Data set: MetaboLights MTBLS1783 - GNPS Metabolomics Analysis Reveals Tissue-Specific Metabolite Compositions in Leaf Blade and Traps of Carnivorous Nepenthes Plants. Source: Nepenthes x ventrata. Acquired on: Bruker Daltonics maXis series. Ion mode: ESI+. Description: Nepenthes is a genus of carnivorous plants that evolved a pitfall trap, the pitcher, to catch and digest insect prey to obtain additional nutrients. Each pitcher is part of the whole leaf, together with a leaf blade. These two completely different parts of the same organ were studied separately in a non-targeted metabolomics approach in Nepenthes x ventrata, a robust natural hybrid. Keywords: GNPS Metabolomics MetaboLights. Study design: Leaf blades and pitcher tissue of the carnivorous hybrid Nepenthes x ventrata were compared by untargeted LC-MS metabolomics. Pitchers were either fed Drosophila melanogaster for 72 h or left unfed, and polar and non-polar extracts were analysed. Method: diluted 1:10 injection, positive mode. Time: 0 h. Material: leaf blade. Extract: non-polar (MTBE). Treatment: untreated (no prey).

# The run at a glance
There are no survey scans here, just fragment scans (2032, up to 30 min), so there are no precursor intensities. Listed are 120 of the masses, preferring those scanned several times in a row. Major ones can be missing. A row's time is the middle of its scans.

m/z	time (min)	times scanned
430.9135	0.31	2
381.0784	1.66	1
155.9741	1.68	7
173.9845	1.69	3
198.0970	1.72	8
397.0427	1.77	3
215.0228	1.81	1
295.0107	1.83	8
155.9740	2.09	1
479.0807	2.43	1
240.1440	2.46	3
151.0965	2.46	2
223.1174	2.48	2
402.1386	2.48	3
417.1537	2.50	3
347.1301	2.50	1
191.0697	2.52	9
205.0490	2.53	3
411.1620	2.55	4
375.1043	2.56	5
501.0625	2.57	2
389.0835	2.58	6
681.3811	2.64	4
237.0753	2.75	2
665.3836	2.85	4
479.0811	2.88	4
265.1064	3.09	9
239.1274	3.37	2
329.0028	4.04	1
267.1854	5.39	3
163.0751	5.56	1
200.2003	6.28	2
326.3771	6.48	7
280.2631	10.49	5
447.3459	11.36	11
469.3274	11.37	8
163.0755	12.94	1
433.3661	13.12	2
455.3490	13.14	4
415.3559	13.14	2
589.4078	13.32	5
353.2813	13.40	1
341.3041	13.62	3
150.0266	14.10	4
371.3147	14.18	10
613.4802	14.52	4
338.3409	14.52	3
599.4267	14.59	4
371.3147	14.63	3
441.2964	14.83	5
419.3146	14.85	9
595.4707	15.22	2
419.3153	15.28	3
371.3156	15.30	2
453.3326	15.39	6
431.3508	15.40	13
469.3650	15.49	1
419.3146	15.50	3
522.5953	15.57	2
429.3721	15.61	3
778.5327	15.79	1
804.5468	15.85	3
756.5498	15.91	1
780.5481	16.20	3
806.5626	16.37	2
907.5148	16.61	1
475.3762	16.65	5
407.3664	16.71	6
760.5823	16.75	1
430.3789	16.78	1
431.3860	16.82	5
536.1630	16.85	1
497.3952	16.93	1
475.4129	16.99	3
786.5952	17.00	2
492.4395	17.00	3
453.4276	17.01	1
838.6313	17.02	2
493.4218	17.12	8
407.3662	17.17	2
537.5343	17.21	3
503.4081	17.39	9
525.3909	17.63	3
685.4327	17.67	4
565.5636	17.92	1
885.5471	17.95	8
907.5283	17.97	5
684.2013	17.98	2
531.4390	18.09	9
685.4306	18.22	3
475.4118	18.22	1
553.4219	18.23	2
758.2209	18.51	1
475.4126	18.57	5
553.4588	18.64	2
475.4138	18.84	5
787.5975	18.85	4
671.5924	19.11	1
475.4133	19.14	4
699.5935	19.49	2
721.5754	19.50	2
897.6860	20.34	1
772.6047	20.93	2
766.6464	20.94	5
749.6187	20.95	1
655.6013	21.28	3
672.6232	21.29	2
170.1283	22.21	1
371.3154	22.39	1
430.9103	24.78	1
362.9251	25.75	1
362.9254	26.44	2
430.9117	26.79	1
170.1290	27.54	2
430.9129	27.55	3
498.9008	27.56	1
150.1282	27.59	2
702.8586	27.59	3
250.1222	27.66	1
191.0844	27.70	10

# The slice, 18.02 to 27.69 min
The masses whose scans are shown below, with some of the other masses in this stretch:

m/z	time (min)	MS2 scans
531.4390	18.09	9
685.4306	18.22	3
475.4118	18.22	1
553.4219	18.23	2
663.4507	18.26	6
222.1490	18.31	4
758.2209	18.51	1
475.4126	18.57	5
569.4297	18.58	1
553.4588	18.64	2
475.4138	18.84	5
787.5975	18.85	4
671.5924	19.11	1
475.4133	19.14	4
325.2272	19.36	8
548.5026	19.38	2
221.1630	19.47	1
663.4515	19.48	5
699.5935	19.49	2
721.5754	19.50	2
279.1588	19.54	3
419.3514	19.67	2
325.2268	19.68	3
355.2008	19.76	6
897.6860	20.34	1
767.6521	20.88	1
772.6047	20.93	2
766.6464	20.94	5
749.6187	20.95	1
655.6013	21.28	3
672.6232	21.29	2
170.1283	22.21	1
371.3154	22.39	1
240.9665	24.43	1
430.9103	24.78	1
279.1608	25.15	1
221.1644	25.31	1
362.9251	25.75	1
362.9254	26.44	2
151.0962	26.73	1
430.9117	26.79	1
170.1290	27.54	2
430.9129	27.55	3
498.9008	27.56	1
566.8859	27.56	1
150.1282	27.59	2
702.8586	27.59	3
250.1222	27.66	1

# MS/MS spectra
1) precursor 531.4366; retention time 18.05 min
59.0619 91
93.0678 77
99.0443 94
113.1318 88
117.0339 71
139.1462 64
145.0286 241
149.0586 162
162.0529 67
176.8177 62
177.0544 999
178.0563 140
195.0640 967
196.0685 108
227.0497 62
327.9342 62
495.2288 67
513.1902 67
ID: Ion formula C34H59O4+; adduct and structure open. Confidence 0.99.
Assigned peaks: 99.0443: C5H7O2+ | 113.1318: C8H17+ | 117.0339: C8H5O+ | 145.0286: C9H5O2+ | 149.0586: C9H9O2+ | 177.0544: C10H9O3+ | 195.0640: C10H11O4+

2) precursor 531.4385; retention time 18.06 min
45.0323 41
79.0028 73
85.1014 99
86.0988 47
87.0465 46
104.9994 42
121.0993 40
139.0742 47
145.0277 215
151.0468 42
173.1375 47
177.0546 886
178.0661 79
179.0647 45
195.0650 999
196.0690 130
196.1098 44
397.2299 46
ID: Ion formula C34H59O4+; adduct and structure open. Confidence 0.99.
Assigned peaks: 45.0323: C2H5O+ | 85.1014: C6H13+ | 139.0742: C8H11O2+ | 145.0277: C9H5O2+ | 177.0546: C10H9O3+ | 195.0650: C10H11O4+

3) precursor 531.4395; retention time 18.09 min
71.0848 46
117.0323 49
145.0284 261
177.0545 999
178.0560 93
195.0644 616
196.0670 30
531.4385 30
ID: Ion formula C34H59O4+; adduct and structure open. Confidence 0.99.
Assigned peaks: 71.0848: C5H11+ | 117.0323: C8H5O+ | 145.0284: C9H5O2+ | 177.0545: C10H9O3+ | 195.0644: C10H11O4+ | 531.4385: precursor

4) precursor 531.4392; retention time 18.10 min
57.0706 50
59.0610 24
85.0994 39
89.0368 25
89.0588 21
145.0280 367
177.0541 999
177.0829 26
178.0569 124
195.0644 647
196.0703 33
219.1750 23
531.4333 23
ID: Ion formula C34H59O4+; adduct and structure open. Confidence 0.99.
Assigned peaks: 57.0706: C4H9+ | 145.0280: C9H5O2+ | 177.0541: C10H9O3+ | 195.0644: C10H11O4+ | 531.4333: precursor

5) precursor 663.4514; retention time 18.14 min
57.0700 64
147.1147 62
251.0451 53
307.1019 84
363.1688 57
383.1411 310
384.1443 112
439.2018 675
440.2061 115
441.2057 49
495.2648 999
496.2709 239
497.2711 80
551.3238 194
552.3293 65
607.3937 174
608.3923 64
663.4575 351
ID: Tentative: Tris(2,4-di-tert-butylphenyl)phosphate (C42H63O4P, [M+H]+), CC(C)(C)c1ccc(OP(=O)(Oc2ccc(C(C)(C)C)cc2C(C)(C)C)Oc2ccc(C(C)(C)C)cc2C(C)(C)C)c(C(C)(C)C)c1, or a close isomer.
Assigned peaks: 383.1411: C22H24O4P+ | 439.2018: C26H32O4P+ | 495.2648: C30H40O4P+ | 607.3937: C38H56O4P+ | 663.4575: precursor

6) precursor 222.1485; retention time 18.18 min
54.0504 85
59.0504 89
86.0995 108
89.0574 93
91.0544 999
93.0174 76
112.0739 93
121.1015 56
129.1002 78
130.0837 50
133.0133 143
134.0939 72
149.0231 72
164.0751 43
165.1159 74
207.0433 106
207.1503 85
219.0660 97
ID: Ion formula C13H20NO2+; adduct and structure open. Confidence 0.99.
Assigned peaks: 91.0544: C7H7+ | 121.1015: C9H13+

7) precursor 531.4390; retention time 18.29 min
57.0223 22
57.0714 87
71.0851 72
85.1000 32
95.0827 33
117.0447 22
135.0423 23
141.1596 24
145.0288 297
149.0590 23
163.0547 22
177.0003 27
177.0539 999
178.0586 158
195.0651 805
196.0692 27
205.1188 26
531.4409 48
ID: Ion formula C34H59O4+; adduct and structure open. Confidence 0.99.
Assigned peaks: 71.0851: C5H11+ | 145.0288: C9H5O2+ | 177.0539: C10H9O3+ | 195.0651: C10H11O4+ | 531.4409: precursor

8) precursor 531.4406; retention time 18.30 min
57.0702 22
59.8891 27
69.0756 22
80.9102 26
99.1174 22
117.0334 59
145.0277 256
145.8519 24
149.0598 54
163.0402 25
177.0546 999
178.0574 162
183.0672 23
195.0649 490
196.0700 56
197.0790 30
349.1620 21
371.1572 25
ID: Ion formula C34H59O4+; adduct and structure open. Confidence 0.99.
Assigned peaks: 117.0334: C8H5O+ | 145.0277: C9H5O2+ | 149.0598: C9H9O2+ | 177.0546: C10H9O3+ | 195.0649: C10H11O4+

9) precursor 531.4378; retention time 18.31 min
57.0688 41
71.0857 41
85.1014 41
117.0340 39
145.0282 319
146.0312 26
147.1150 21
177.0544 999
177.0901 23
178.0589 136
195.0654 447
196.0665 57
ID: Ion formula C34H59O4+; adduct and structure open. Confidence 0.99.
Assigned peaks: 57.0688: C4H9+ | 71.0857: C5H11+ | 85.1014: C6H13+ | 145.0282: C9H5O2+ | 177.0544: C10H9O3+ | 195.0654: C10H11O4+

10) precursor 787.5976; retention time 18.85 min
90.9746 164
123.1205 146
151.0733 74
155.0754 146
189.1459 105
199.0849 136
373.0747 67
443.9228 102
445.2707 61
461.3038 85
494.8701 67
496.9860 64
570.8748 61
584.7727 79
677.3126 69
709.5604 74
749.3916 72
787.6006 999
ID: Ion formula probably C43H84N2O8P+. A better scan would help confirm this.

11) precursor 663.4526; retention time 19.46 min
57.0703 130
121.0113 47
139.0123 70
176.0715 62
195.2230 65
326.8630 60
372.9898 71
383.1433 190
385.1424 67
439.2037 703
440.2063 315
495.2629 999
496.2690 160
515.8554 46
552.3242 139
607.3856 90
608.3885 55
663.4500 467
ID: Fragments with one fitting formula: 139.0123 C5H3N2O3+, 57.0703 C4H9+. Formula: undetermined. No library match.

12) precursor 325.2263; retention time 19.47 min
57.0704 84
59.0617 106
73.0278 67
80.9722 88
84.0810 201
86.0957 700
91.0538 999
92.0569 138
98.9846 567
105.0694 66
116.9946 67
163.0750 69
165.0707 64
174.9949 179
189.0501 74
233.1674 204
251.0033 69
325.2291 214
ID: Ion formula C21H29N2O+; adduct and structure open. A better scan would help confirm this. Confidence 0.91.
Assigned peaks: 57.0704: C4H9+ | 84.0810: C5H10N+ | 86.0957: C5H12N+ | 91.0538: C7H7+ | 105.0694: C8H9+ | 325.2291: precursor

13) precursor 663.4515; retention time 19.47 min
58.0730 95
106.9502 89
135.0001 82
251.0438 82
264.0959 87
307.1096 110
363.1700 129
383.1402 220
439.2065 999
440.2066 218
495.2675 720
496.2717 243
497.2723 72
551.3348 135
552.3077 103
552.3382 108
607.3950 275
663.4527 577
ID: Ion formula C42H64O4P+; adduct and structure open. A better scan would help confirm this. Confidence 0.96.
Assigned peaks: 363.1700: C20H28O4P+ | 383.1402: C22H24O4P+ | 440.2066: C26H33O4P+• | 495.2675: C30H40O4P+ | 552.3382: C34H49O4P+• | 663.4527: precursor

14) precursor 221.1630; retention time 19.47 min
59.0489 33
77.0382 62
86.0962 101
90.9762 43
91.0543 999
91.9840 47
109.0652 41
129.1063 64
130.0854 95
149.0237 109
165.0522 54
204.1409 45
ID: Ion formula probably C13H21N2O+. Confidence 0.89.
Assigned peaks: 77.0382: C6H5+ | 86.0962: C5H12N+ | 91.0543: C7H7+ | 109.0652: C7H9O+

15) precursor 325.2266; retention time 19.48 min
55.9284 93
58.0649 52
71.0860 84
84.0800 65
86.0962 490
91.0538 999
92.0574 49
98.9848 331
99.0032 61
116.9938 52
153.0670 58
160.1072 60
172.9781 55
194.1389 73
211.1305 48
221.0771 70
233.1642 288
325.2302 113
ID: Likely Denatonium, CC[N+](CC)(CC(=O)Nc1c(C)cccc1C)Cc1ccccc1 (C21H29N2O, [M]+). Confidence 0.86.
Assigned peaks: 58.0649: C3H8N+ | 71.0860: C5H11+ | 84.0800: C5H10N+ | 86.0962: C5H12N+ | 91.0538: C7H7+ benzyl/tropylium | 233.1642: C14H21N2O+ | 325.2302: precursor
Ranked candidates for C21H29N2O [M]+: Denatonium, CC[N+](CC)(CC(=O)Nc1c(C)cccc1C)Cc1ccccc1: 86% | none of these: 14%

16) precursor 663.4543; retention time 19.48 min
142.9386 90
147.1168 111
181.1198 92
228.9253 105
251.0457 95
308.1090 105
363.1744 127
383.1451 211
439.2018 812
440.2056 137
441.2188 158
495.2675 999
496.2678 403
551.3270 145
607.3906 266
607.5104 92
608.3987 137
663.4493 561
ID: Likely Tris(2,4-di-tert-butylphenyl)phosphate, CC(C)(C)c1ccc(OP(=O)(Oc2ccc(C(C)(C)C)cc2C(C)(C)C)Oc2ccc(C(C)(C)C)cc2C(C)(C)C)c(C(C)(C)C)c1 (C42H63O4P, [M+H]+). Confidence 0.79.
Assigned peaks: 147.1168: C11H15+ | 251.0457: C12H12O4P+ | 363.1744: C27H23O+ | 439.2018: C26H32O4P+ | 441.2188: C26H34O4P+ | 495.2675: C30H40O4P+ | 551.3270: C34H48O4P+ | 607.3906: C38H56O4P+ | 608.3987: C38H57O4P+• | 663.4493: precursor
Ranked candidates for C42H63O4P [M+H]+: Tris(2,4-di-tert-butylphenyl)phosphate, CC(C)(C)c1ccc(OP(=O)(Oc2ccc(C(C)(C)C)cc2C(C)(C)C)Oc2ccc(C(C)(C)C)cc2C(C)(C)C)c(C(C)(C)C)c1: 79% | none of these: 21%

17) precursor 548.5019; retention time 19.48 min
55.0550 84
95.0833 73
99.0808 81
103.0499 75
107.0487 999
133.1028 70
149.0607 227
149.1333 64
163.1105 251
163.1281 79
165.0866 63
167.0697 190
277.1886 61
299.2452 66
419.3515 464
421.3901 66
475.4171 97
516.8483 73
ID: Tentatively Irganox 1076, CCCCCCCCCCCCCCCCCCOC(=O)CCc1cc(C(C)(C)C)c(O)c(C(C)(C)C)c1 or a related isomer (C35H62O3, [M+NH4]+). Confidence 0.68. Likely class: Fatty Acyls.
Assigned peaks: 55.0550: C4H7+ | 99.0808: C6H11O+ | 107.0487: C7H7O+ | 149.1333: C11H17+ | 163.1105: C11H15O+ | 167.0697: C9H11O3+ | 419.3515: C27H47O3+

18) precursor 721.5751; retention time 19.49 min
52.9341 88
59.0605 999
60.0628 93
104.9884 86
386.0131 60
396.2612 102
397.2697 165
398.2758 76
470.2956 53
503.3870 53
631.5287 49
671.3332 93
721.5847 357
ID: Ion formula probably C42H82NaO5S+. Another ion of the same compound would help confirm this. Some main peaks are unassigned, so the spectrum may be mixed.

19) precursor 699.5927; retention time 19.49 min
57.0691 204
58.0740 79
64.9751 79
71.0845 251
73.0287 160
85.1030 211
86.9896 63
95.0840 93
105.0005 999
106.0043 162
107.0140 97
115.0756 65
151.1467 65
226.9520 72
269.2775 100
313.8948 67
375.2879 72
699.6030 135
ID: C42H83O5S+; most likely C42H82O5S as [M+H]+. No structure assigned. A better scan would help confirm this. Confidence 0.82.
Assigned peaks: 57.0691: C4H9+ | 71.0845: C5H11+ | 73.0287: C3H5O2+ | 86.9896: C3H3OS+ | 105.0005: C3H5O2S+ | 115.0756: C6H11O2+ | 151.1467: C11H19+ | 375.2879: C24H39O3+

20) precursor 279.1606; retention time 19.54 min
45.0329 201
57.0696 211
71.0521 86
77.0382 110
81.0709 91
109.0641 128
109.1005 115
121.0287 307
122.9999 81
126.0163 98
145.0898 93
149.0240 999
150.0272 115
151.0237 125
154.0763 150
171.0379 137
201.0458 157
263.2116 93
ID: C16H23O4+; most likely C16H22O4 as [M+H]+. No structure assigned. A better scan would help confirm this. Confidence 0.71.
Assigned peaks: 45.0329: C2H5O+ | 57.0696: C4H9+ | 77.0382: C6H5+ | 109.0641: C7H9O+ | 109.1005: C8H13+ | 121.0287: C7H5O2+ | 149.0240: C8H5O3+
Ranked candidates for C16H22O4 [M+H]+: Dibutyl phthalate, CCCCOC(=O)c1ccccc1C(=O)OCCCC: 19% | Diisobutyl phthalate, CC(C)COC(=O)c1ccccc1C(=O)OCC(C)C: 5% | none of these: 76%

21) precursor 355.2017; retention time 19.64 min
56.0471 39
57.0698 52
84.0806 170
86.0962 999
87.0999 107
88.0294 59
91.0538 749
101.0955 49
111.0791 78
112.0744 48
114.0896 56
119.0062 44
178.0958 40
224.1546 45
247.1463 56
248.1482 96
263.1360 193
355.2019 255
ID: Ion formula probably C21H27N2O3+. A better scan would help confirm this. Confidence 0.71.
Assigned peaks: 57.0698: C4H9+ | 84.0806: C5H10N+ | 86.0962: C5H12N+ | 91.0538: C7H7+ | 101.0955: C6H13O+ | 111.0791: C7H11O+ | 112.0744: C6H10NO+ | 247.1463: C19H19+ | 355.2019: precursor

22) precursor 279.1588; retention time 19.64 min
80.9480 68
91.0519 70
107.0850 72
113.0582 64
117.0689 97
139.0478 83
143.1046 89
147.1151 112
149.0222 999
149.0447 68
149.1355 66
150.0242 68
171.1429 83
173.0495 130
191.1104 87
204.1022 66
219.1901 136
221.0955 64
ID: C16H23O4+; most likely C16H22O4 as [M+H]+. No structure assigned. Confidence 0.87. Likely class: Benzene and substituted derivatives.
Assigned peaks: 107.0850: C8H11+ | 113.0582: C6H9O2+ | 117.0689: C9H9+ | 149.0222: C8H5O3+
Ranked candidates for C16H22O4 [M+H]+: Dibutyl phthalate, CCCCOC(=O)c1ccccc1C(=O)OCCCC: 39% | Diisobutyl phthalate, CC(C)COC(=O)c1ccccc1C(=O)OCC(C)C: 3% | none of these: 58%

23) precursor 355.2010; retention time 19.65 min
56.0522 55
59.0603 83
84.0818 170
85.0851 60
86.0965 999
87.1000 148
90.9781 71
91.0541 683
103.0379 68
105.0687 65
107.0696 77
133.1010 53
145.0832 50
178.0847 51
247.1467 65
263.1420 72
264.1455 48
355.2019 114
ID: Ion formula probably C21H27N2O3+. A better scan would help confirm this. Confidence 0.72.
Assigned peaks: 59.0603: C2H7N2+ | 86.0965: C5H12N+ | 91.0541: C7H7+ | 103.0379: C4H7O3+ | 105.0687: C8H9+ | 107.0696: C4H11O3+ | 133.1010: C10H13+ | 178.0847: C10H12NO2+ | 247.1467: C19H19+ | 263.1420: C19H19O+ | 355.2019: precursor

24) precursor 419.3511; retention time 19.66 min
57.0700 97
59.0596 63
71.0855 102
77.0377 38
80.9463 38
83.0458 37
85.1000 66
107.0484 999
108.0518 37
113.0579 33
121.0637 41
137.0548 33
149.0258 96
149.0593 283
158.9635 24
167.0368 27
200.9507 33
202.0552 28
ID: C27H47O3+; most likely C27H46O3 as [M+H]+. No structure assigned. Confidence 0.96.
Assigned peaks: 57.0700: C4H9+ | 71.0855: C5H11+ | 85.1000: C6H13+ | 107.0484: C7H7O+ | 121.0637: C8H9O+ | 149.0593: C9H9O2+
Ranked candidates for C27H46O3 [M+H]+: octadecyl 3-(4-hydroxyphenyl)propanoate, CCCCCCCCCCCCCCCCCCOC(=O)CCc1ccc(O)cc1: 29% | none of these: 71%

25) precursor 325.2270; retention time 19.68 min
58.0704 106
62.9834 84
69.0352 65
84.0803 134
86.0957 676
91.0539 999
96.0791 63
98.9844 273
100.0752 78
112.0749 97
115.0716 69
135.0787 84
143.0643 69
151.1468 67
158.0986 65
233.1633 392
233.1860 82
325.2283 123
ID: Likely Denatonium, CC[N+](CC)(CC(=O)Nc1c(C)cccc1C)Cc1ccccc1 (C21H29N2O, [M]+). Confidence 0.86.
Assigned peaks: 84.0803: C5H10N+ | 86.0957: C5H12N+ | 91.0539: C7H7+ benzyl/tropylium | 100.0752: C5H10NO+ | 112.0749: C6H10NO+ | 151.1468: C11H19+ | 233.1633: C14H21N2O+ | 325.2283: precursor
Ranked candidates for C21H29N2O [M]+: Denatonium, CC[N+](CC)(CC(=O)Nc1c(C)cccc1C)Cc1ccccc1: 86% | none of these: 14%

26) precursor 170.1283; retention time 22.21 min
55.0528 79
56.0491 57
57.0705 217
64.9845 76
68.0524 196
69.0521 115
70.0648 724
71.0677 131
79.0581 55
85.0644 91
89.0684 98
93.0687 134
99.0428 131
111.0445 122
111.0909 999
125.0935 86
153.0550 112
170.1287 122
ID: C8H16N3O+; most likely C8H15N3O as [M+H]+. No structure assigned. Confidence 0.94.
Assigned peaks: 56.0491: C3H6N+ | 57.0705: C4H9+ | 70.0648: C4H8N+ | 85.0644: C5H9O+ | 93.0687: C7H9+ | 111.0909: C6H11N2+ | 170.1287: precursor
Ranked candidates for C8H15N3O [M+H]+: 1-(3-amino-3,8-diazabicyclo[3.2.1]octan-8-yl)ethanone, CC(=O)N1C2CCC1CN(N)C2: 13% | none of these: 87%

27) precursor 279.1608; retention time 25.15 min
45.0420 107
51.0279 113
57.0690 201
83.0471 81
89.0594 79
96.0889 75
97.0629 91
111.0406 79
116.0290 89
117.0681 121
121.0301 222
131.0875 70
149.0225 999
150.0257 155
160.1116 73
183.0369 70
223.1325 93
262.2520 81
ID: Fragments with one fitting formula: 160.1116 C11H14N+, 89.0594 C4H9O2+, 57.0690 C4H9+. Formula: undetermined. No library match.

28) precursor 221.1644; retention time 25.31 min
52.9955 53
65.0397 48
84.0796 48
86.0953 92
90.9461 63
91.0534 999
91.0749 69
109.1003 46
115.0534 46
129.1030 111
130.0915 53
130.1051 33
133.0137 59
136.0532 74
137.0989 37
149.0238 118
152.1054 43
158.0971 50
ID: C13H21N2O+; most likely C13H20N2O as [M+H]+. No structure assigned. Confidence 0.92.
Assigned peaks: 84.0796: C5H10N+ | 86.0953: C5H12N+ | 91.0534: C7H7+ | 109.1003: C8H13+ | 115.0534: C9H7+ | 129.1030: C6H13N2O+ | 152.1054: C9H14NO+ | 158.0971: C11H12N+

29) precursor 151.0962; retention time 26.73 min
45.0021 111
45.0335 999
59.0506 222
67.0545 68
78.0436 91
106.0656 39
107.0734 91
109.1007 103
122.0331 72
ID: Fragments with one fitting formula: 45.0335 C2H5O+. Tentative formulas, best first: C6H15O4+ 0.25. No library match.

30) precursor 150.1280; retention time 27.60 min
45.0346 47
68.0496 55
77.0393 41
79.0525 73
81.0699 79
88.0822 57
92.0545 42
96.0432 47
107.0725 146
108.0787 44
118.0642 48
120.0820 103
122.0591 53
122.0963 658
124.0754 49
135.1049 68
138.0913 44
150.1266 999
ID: Ion formula C10H16N+; adduct and structure open. Confidence 0.96.
Assigned peaks: 68.0496: C4H6N+ | 77.0393: C6H5+ | 81.0699: C6H9+ | 107.0725: C7H9N+• | 122.0963: C8H12N+ | 135.1049: C9H13N+• | 150.1266: precursor

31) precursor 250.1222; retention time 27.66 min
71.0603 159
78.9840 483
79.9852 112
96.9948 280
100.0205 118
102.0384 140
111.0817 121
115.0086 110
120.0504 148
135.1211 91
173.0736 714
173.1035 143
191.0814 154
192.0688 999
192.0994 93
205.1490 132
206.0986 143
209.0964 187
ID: Ion formula probably C9H20N3O3S+. Another ion of the same compound would help confirm this. Confidence 0.85.
Assigned peaks: 71.0603: C3H7N2+ | 78.9840: CH3O2S+ | 96.9948: CH5O3S+ | 100.0205: C4H6NS+ | 173.0736: C7H13N2OS+ | 192.0688: C7H14NO3S+ | 209.0964: C7H17N2O3S+

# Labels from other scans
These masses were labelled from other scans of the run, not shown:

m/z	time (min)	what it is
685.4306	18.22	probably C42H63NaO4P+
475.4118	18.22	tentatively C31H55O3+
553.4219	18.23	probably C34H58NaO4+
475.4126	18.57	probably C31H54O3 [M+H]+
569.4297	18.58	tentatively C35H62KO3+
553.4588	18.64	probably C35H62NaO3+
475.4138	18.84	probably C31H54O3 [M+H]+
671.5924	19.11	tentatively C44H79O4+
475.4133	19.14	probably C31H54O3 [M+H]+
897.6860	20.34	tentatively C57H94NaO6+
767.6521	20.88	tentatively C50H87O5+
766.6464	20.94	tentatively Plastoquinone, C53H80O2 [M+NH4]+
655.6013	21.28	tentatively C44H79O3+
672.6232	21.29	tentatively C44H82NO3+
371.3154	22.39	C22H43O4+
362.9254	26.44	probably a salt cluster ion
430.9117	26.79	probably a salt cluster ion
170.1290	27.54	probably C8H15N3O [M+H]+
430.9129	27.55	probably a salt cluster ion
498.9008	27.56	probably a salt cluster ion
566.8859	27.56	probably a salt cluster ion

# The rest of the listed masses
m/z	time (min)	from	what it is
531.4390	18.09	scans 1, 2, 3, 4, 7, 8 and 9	C34H59O4+
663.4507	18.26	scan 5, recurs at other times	tentatively Tris(2,4-di-tert-butylphenyl)phosphate or an isomer, C42H63O4P [M+H]+, usually a lab contaminant (perhaps background, or a peak's tail)
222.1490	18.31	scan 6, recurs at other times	C13H20NO2+ (perhaps background, or a peak's tail)
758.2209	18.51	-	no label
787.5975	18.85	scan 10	tentatively C43H84N2O8P+
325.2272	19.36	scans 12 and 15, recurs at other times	likely Denatonium, C21H29N2O [M]+, usually a lab contaminant (perhaps background, or a peak's tail)
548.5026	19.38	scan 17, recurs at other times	tentatively Irganox 1076 or an isomer, C35H62O3 [M+NH4]+, usually a lab contaminant (perhaps background, or a peak's tail)
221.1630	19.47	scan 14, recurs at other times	tentatively C13H21N2O+ (perhaps background, or a peak's tail)
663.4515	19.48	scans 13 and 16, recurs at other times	likely Tris(2,4-di-tert-butylphenyl)phosphate, C42H63O4P [M+H]+, usually a lab contaminant (perhaps background, or a peak's tail)
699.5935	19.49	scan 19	probably C42H82O5S [M+H]+
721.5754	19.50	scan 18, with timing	probably [M+Na]+ of the molecule that gives 699.5935 (C42H82O5S)
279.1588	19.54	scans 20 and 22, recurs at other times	probably C16H22O4 [M+H]+ (perhaps background, or a peak's tail)
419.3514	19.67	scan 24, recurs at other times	probably C27H46O3 [M+H]+ (perhaps background, or a peak's tail)
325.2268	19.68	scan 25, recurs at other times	likely Denatonium, C21H29N2O [M]+, usually a lab contaminant (perhaps background, or a peak's tail)
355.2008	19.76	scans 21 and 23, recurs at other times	tentatively C21H27N2O3+ (perhaps background, or a peak's tail)
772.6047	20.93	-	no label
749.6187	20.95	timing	probably [M+H]+ of the molecule that gives 766.6464 (tentatively Plastoquinone)
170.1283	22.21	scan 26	probably C8H15N3O [M+H]+
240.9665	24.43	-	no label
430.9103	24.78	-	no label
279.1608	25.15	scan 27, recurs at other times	no label (perhaps background, or a peak's tail)
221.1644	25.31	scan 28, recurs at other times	probably C13H20N2O [M+H]+ (perhaps background, or a peak's tail)
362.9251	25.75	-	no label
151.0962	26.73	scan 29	no label
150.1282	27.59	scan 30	C10H16N+
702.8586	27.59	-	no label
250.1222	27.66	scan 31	tentatively C9H20N3O3S+

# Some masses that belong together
- At 19.49 min, 2 masses probably come from one molecule, C42H82O5S: 699.5935 [M+H]+ and 721.5754 [M+Na]+.
- At 20.94 min, 2 masses probably come from one molecule, tentatively Plastoquinone (C53H80O2): 766.6464 [M+NH4]+ and 749.6187 [M+H]+.